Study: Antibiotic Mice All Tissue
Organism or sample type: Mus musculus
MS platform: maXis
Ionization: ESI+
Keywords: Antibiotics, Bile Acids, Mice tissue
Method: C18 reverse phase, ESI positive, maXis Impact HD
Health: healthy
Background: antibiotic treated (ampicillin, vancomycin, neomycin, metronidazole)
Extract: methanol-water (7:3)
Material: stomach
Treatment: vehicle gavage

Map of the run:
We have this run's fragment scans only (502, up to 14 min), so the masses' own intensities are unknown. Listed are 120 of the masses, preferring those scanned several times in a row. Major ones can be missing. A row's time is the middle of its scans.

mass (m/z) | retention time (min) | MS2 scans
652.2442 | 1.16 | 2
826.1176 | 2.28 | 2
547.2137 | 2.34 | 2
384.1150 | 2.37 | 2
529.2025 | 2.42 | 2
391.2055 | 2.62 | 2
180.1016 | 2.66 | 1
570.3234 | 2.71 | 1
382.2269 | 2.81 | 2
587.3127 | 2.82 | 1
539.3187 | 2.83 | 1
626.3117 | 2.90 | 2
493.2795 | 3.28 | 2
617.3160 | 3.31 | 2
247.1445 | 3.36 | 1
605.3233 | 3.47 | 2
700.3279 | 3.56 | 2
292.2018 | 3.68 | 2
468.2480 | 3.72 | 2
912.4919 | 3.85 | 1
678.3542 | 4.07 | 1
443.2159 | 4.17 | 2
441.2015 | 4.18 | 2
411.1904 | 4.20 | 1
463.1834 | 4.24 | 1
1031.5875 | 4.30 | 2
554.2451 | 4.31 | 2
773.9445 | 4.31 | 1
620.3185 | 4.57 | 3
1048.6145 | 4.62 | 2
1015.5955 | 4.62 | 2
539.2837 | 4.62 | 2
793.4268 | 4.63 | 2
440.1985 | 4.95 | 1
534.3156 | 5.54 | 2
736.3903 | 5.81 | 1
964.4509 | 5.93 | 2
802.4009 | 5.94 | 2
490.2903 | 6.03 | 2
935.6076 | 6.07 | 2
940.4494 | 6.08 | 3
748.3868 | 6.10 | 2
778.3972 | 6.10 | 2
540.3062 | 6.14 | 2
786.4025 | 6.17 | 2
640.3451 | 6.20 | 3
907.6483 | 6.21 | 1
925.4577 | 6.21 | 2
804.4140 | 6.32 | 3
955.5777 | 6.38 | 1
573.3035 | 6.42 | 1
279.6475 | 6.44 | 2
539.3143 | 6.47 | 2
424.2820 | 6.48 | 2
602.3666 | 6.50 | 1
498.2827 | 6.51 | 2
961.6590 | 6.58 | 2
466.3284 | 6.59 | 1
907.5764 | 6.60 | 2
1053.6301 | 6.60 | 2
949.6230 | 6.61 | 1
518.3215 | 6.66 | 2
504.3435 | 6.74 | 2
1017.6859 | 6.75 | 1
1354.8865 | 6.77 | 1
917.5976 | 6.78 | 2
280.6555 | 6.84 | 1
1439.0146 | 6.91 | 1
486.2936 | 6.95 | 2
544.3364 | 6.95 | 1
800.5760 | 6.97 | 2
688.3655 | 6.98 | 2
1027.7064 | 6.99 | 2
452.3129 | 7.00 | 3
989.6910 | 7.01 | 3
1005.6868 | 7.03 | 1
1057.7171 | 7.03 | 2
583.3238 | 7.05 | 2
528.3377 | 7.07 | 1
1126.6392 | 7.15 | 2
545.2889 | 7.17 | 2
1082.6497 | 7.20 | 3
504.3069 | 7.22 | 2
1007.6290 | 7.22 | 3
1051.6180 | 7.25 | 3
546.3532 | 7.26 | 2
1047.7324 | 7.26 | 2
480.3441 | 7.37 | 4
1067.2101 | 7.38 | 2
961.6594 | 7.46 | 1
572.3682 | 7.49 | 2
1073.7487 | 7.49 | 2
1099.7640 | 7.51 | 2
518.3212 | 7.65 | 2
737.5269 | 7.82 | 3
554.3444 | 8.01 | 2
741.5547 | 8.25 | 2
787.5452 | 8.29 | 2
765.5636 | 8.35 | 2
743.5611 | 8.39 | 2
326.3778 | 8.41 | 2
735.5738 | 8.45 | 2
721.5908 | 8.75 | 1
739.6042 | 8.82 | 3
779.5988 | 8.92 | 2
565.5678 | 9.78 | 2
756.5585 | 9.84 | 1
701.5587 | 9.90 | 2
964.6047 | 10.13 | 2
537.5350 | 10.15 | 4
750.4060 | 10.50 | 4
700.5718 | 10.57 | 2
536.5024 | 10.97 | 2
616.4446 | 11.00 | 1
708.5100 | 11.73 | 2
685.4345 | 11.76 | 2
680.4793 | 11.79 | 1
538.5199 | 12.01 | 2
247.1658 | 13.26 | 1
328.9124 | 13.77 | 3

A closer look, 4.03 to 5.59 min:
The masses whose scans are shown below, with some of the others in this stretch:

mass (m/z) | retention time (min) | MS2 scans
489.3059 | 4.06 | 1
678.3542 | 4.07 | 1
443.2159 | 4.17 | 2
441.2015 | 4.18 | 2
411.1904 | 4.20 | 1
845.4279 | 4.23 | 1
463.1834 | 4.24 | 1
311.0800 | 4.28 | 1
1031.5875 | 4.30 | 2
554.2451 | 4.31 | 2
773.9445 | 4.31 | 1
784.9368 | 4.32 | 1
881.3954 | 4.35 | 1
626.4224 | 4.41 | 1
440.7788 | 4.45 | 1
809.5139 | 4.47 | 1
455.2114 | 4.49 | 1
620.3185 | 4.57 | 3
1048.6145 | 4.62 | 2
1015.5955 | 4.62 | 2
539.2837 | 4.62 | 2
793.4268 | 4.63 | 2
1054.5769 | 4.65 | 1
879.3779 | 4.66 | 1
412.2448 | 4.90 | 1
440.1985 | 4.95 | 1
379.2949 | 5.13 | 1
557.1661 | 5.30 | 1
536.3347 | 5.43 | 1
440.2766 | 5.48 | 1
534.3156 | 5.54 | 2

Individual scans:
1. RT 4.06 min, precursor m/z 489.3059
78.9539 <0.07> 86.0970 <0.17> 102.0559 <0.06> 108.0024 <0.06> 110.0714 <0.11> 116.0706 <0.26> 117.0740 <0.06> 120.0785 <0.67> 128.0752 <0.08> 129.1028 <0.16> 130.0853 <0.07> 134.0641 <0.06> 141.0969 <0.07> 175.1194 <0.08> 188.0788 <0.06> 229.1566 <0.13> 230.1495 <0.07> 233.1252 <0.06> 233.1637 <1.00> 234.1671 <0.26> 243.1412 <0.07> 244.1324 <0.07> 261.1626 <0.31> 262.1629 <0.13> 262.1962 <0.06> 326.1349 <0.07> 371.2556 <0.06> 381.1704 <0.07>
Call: Ion C26H41N4O5+, likely [M+H]+ of C26H40N4O5; structure open. (p = 0.79). Class: Polypeptides.
Annotated peaks:
- 261.1626 C20H21+
- 244.1324 C15H18NO2+
- 233.1637 C14H21N2O+
- 230.1495 C10H20N3O3+
- 229.1566 C14H19N3+•
- 130.0853 C6H12NO2+
- 129.1028 C6H13N2O+
- 116.0706 C5H10NO2+
- 110.0714 C5H8N3+
- 86.0970 C5H12N+

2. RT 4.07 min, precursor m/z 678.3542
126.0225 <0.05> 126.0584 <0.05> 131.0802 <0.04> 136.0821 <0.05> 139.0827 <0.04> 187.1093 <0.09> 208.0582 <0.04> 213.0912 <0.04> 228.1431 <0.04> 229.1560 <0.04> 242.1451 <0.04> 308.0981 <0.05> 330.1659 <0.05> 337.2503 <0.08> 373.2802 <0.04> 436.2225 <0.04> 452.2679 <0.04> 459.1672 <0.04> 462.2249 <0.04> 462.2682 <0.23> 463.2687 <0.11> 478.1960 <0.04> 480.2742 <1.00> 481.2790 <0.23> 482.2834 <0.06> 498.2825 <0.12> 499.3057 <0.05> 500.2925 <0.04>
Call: Ion C32H56NO12S+, likely [M+H]+ of C32H55NO12S; structure open. A better scan would help confirm this. (p = 0.80).
Annotated peaks:
- 498.2825 C29H40NO6+
- 480.2742 C29H38NO5+
- 462.2682 C22H40NO9+
- 459.1672 C21H31O9S+
- 337.2503 C24H33O+
- 126.0225 C2H8NO3S+

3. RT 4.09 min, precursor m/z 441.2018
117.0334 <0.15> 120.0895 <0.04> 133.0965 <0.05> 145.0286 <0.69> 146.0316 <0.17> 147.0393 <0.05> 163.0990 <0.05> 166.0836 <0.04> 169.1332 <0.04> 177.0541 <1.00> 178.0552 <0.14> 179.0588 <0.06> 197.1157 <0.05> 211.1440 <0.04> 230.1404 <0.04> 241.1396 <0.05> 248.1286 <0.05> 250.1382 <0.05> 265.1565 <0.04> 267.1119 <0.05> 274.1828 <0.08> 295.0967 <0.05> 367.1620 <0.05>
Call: Likely Diferuloyl putrescine, COc1cc(C=CC(=O)NCCCCNC(=O)C=Cc2ccc(O)c(OC)c2)ccc1O (C24H28N2O6, [M+H]+). (p = 0.81). Class: Cinnamic acids and derivatives.
Annotated peaks:
- 295.0967 C18H15O4+
- 267.1119 C16H15N2O2+
- 241.1396 C8H21N2O6+
- 211.1440 C11H19N2O2+
- 197.1157 C11H17O3+
- 177.0541 C10H9O3+ feruloyl acylium
- 169.1332 C9H17N2O+
- 147.0393 C4H7N2O4+
- 145.0286 C9H5O2+
- 133.0965 C5H13N2O2+
- 117.0334 C8H5O+
Chance of each structure for C24H28N2O6 [M+H]+:
- Diferuloyl putrescine, COc1cc(C=CC(=O)NCCCCNC(=O)C=Cc2ccc(O)c(OC)c2)ccc1O (81%)
- not listed (19%)

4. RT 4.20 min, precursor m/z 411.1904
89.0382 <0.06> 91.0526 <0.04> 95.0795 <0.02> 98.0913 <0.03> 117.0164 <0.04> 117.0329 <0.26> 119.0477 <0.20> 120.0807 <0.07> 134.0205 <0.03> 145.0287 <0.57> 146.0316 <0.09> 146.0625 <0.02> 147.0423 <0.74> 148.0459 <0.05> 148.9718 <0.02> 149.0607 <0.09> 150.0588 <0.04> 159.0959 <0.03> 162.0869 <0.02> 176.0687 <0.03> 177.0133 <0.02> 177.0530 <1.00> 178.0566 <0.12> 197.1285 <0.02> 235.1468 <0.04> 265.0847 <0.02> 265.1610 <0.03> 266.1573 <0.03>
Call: Ion formula probably C23H27N2O5+. A better scan would help confirm this.

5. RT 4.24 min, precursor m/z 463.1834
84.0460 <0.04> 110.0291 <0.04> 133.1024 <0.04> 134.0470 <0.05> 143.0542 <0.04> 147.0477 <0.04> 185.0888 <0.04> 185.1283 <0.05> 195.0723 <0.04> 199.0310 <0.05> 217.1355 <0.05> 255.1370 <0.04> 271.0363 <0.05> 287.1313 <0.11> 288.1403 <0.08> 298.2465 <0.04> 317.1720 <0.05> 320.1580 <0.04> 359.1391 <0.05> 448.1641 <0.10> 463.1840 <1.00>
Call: Elutes with scan 3, and the two masses fit one molecule, C24H28N2O6, as [M+H]+ there and [M+Na]+ here. So this ion is probably C24H28N2NaO6+.

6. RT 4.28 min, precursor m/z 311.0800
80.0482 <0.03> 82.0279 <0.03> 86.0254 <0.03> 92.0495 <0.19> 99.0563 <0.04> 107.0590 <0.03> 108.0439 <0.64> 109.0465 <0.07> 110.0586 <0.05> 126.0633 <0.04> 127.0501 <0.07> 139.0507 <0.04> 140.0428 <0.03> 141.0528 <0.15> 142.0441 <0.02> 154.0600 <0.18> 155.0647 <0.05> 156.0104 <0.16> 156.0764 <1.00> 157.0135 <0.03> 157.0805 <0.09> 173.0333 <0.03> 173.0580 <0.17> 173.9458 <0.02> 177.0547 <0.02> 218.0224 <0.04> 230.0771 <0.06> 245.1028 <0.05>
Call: Likely Sulfadimethoxine, COc1cc(NS(=O)(=O)c2ccc(N)cc2)nc(OC)n1 (C12H14N4O4S, [M+H]+). (p = 0.76).
Annotated peaks:
- 245.1028 C12H13N4O2+ (loss of H2O2S)
- 218.0224 C6H8N3O4S+ from *S(=O)(=O)Nc1cc(OC)nc(OC)n1
- 173.0580 C9H7N3O+•
- 156.0764 C6H10N3O2+ from *Nc1cc(OC)nc(OC)n1
- 156.0104 C6H6NO2S+ from *S(=O)(=O)c1ccc(N)cc1
- 154.0600 C6H8N3O2+ from *Nc1cc(OC)nc(OC)n1
- 141.0528 C5H7N3O2+•
- 127.0501 C5H7N2O2+
- 108.0439 C6H6NO+
- 92.0495 C6H6N+ from *c1ccc(N)cc1
Chance of each structure for C12H14N4O4S [M+H]+:
- Sulfadimethoxine, COc1cc(NS(=O)(=O)c2ccc(N)cc2)nc(OC)n1 (76%)
- sulphamoprine, COc1cc(OC)nc(NS(=O)(=O)c2ccc(N)cc2)n1 (9%)
- Sulfadoxine, COc1ncnc(NS(=O)(=O)c2ccc(N)cc2)c1OC (5%)
- not listed (10%)

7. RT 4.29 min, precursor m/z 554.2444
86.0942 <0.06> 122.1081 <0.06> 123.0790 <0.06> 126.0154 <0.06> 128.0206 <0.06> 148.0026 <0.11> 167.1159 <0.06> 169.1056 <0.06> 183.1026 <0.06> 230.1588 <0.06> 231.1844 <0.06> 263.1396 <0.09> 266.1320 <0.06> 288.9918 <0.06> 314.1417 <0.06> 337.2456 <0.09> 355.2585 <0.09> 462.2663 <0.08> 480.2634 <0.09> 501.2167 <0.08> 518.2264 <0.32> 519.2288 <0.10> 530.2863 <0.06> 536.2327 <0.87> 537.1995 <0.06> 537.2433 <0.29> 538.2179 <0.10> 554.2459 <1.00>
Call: Mass differences fit H2O to 536.2327.

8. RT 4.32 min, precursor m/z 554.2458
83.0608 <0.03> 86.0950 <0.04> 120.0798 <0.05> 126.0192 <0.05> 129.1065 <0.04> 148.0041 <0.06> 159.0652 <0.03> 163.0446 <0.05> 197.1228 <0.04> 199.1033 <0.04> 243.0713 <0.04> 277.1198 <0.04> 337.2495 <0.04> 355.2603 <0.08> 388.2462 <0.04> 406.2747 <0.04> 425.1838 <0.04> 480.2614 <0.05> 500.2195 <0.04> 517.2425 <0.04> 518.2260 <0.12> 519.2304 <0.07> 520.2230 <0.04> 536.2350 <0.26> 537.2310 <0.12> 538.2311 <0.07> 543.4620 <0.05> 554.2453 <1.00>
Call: Mass differences fit H2O to 536.2350. Low-mass fragments fit 120.0798 C8H10N+, 83.0608 C4H7N2+. Possible markers: 120.0798 (phenylalanine immonium).

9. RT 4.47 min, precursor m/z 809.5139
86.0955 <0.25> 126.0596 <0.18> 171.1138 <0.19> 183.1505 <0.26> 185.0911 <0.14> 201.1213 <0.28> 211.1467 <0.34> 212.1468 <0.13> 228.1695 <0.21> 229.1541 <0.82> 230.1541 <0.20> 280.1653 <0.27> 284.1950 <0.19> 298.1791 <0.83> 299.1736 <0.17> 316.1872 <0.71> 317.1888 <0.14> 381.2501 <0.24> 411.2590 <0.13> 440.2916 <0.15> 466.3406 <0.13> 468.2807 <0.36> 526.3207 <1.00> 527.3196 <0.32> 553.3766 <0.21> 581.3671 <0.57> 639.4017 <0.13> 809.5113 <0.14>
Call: Ion formula probably C39H69N8O10+. (p = 0.58).
Annotated peaks:
- 809.5113 precursor
- 639.4017 C26H55N8O10+
- 581.3671 C32H53O9+
- 466.3406 C29H44N3O2+
- 316.1872 C15H22N7O+
- 299.1736 C18H23N2O2+
- 298.1791 C19H24NO2+
- 280.1653 C14H22N3O3+
- 230.1541 C15H20NO+
- 229.1541 C11H21N2O3+
- 228.1695 C11H22N3O2+
- 211.1467 C16H19+
- 185.0911 C8H13N2O3+
- 86.0955 C5H12N+

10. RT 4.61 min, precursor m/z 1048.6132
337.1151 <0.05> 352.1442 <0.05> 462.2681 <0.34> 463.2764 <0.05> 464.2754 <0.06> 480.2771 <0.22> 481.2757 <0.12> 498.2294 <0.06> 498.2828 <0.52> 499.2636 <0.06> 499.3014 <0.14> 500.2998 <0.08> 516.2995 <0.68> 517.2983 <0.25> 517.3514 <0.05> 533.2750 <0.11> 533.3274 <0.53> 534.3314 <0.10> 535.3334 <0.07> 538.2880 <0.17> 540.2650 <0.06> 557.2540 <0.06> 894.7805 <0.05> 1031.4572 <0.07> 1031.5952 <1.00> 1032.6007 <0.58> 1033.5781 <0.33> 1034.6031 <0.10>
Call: Composition C52H94N3O14S2+; not identified further. Another ion of the same compound would help confirm this.

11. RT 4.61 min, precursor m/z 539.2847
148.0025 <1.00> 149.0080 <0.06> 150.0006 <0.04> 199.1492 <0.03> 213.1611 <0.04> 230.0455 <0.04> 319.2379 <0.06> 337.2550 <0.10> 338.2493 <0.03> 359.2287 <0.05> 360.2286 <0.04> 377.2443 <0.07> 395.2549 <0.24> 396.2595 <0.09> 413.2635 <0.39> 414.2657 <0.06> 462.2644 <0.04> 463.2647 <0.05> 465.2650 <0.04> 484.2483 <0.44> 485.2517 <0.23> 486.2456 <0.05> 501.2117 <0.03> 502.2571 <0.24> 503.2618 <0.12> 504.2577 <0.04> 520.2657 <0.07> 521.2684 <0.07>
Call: Likely Taurocholic acid, CC(CCC(=O)NCCS(=O)(=O)O)C1CCC2C3C(O)CC4CC(O)CCC4(C)C3CC(O)C12C or a close isomer (C26H45NO7S, [M+Na]+). (p = 0.85) Class: Steroids and steroid derivatives. The selected precursor is its M+1 isotope peak.

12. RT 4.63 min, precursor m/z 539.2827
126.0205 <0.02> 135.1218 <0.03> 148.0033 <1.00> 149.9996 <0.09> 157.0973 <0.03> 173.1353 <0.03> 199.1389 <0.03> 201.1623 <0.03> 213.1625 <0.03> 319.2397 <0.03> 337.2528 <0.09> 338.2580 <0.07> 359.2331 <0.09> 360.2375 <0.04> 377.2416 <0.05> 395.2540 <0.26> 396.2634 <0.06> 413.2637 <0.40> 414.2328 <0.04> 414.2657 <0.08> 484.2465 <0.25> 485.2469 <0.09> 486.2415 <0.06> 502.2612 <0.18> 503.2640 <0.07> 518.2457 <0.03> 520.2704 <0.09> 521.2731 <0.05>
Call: Likely Taurocholic acid, CC(CCC(=O)NCCS(=O)(=O)O)C1CCC2C3C(O)CC4CC(O)CCC4(C)C3CC(O)C12C or a close isomer (C26H45NO7S, [M+Na]+). The selected precursor is its M+1 isotope peak. (p = 0.86)

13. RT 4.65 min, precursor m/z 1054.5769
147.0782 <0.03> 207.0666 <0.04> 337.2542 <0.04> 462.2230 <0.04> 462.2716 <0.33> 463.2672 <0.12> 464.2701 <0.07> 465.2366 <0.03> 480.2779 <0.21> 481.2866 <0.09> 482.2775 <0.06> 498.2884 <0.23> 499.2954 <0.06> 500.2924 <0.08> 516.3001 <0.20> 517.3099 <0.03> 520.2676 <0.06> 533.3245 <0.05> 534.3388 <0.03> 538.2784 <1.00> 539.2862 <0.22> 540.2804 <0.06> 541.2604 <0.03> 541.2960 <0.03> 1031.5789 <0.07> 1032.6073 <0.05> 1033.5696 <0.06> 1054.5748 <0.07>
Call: Composition C52H90N2NaO14S2+; not identified further. The selected precursor is its M+1 isotope peak.

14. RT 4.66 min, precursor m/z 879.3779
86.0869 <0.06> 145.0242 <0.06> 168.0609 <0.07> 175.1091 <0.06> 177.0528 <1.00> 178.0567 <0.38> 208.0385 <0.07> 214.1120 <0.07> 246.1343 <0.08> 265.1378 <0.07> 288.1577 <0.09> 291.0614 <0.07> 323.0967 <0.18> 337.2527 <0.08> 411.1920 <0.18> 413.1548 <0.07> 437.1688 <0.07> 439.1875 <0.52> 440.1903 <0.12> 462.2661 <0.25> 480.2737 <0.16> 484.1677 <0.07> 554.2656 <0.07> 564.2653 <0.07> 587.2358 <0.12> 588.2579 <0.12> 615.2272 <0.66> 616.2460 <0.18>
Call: Ion formula probably C48H55N4O12+. A better scan would help confirm this. (p = 0.72).
Annotated peaks:
- 616.2460 C30H38N3O11+
- 615.2272 C29H35N4O11+
- 588.2579 C34H38NO8+
- 587.2358 C33H35N2O8+
- 480.2737 C29H38NO5+
- 437.1688 C24H25N2O6+
- 413.1548 C18H25N2O9+
- 411.1920 C26H25N3O2+•
- 337.2527 C24H33O+
- 291.0614 C13H11N2O6+
- 288.1577 C17H22NO3+
- 265.1378 C10H21N2O6+
- 177.0528 C8H7N3O2+•
- 168.0609 C3H10N3O5+
- 145.0242 C4H5N2O4+

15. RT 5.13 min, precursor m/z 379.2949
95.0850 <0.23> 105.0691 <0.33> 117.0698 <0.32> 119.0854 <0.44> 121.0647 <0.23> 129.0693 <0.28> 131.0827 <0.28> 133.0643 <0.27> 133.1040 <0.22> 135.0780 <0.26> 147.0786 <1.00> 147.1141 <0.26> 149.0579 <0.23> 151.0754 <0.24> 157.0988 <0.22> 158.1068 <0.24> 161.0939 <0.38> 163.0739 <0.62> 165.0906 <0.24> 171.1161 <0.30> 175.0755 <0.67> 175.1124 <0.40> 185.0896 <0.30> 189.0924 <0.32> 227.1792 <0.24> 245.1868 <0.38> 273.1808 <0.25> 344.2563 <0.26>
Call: Mass differences fit H2O + NH3 to 344.2563. Low-mass fragments fit 171.1161 C13H15+, 151.0754 C9H11O2+, 129.0693 C10H9+, 121.0647 C8H9O+, 119.0854 C9H11+, 117.0698 C9H9+, 105.0691 C8H9+, 95.0850 C7H11+.

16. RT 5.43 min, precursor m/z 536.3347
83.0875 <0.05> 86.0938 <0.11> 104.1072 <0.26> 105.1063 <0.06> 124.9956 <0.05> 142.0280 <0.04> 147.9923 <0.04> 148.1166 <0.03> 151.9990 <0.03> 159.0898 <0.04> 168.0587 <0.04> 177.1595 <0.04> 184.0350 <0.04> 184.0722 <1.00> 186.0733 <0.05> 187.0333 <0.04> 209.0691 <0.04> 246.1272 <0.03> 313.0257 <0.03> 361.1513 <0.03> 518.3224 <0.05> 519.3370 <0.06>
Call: Ion formula probably C26H51NO8P+. A better scan would help confirm this. (p = 0.75).
Annotated peaks:
- 518.3224 C26H49NO7P+ (loss of H2O)
- 184.0722 C5H15NO4P+
- 104.1072 C5H14NO+

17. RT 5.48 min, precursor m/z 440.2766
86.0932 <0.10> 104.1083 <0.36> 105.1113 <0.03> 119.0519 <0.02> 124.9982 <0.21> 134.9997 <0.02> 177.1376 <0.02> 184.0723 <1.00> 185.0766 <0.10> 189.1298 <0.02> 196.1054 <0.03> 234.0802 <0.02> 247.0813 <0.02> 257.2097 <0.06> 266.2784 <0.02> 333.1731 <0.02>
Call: Probably LPC 12:0, C20H42NO7P, as [M+H]+. A better scan would help confirm this. (p = 0.89).
Annotated peaks:
- 257.2097 C15H29O3+
- 184.0723 C5H15NO4P+

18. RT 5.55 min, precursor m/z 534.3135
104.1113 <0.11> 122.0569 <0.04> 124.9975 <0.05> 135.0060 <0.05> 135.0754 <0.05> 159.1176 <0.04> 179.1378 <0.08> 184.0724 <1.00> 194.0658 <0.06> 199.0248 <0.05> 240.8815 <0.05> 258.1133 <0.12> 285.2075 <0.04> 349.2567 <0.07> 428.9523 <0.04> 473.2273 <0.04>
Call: Ion formula probably C24H50NNaO8P+. Another ion of the same compound would help confirm this. (p = 0.66).
Annotated peaks:
- 122.0569 C5H9NNaO+

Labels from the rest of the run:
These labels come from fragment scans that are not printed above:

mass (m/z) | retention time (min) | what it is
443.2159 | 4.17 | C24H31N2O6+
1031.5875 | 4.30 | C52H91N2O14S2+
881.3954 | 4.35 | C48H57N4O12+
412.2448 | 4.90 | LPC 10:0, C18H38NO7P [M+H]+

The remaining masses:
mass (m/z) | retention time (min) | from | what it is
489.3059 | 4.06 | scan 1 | probably C26H40N4O5 [M+H]+
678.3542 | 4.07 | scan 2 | probably C32H55NO12S [M+H]+
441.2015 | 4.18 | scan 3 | likely Diferuloyl putrescine, C24H28N2O6 [M+H]+
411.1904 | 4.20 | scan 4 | tentatively C23H27N2O5+
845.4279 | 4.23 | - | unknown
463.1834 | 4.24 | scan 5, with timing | probably [M+Na]+ of the molecule that gives 441.2015 (likely Diferuloyl putrescine)
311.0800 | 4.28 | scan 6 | likely Sulfadimethoxine, C12H14N4O4S [M+H]+, often an added standard
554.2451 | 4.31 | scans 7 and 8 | unknown
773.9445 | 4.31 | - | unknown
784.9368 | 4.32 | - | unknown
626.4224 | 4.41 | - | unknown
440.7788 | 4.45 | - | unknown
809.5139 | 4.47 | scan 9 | tentatively C39H69N8O10+
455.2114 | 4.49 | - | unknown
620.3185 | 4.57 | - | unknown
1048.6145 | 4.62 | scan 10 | probably C52H94N3O14S2+
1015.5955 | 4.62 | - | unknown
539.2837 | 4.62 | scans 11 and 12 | perhaps an isotope peak of C26H45NNaO7S+
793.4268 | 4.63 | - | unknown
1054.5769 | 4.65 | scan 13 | perhaps an isotope peak of C52H90N2NaO14S2+
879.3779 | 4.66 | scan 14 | tentatively C48H55N4O12+
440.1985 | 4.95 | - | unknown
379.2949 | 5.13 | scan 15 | unknown
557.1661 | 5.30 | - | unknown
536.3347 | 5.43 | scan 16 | tentatively C26H51NO8P+
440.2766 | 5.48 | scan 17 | likely LPC 12:0, C20H42NO7P [M+H]+, often an added standard
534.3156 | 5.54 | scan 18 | tentatively C24H50NNaO8P+

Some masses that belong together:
- At 4.18 min, 2 masses probably come from one molecule, likely Diferuloyl putrescine (C24H28N2O6): 441.2015 [M+H]+ and 463.1834 [M+Na]+.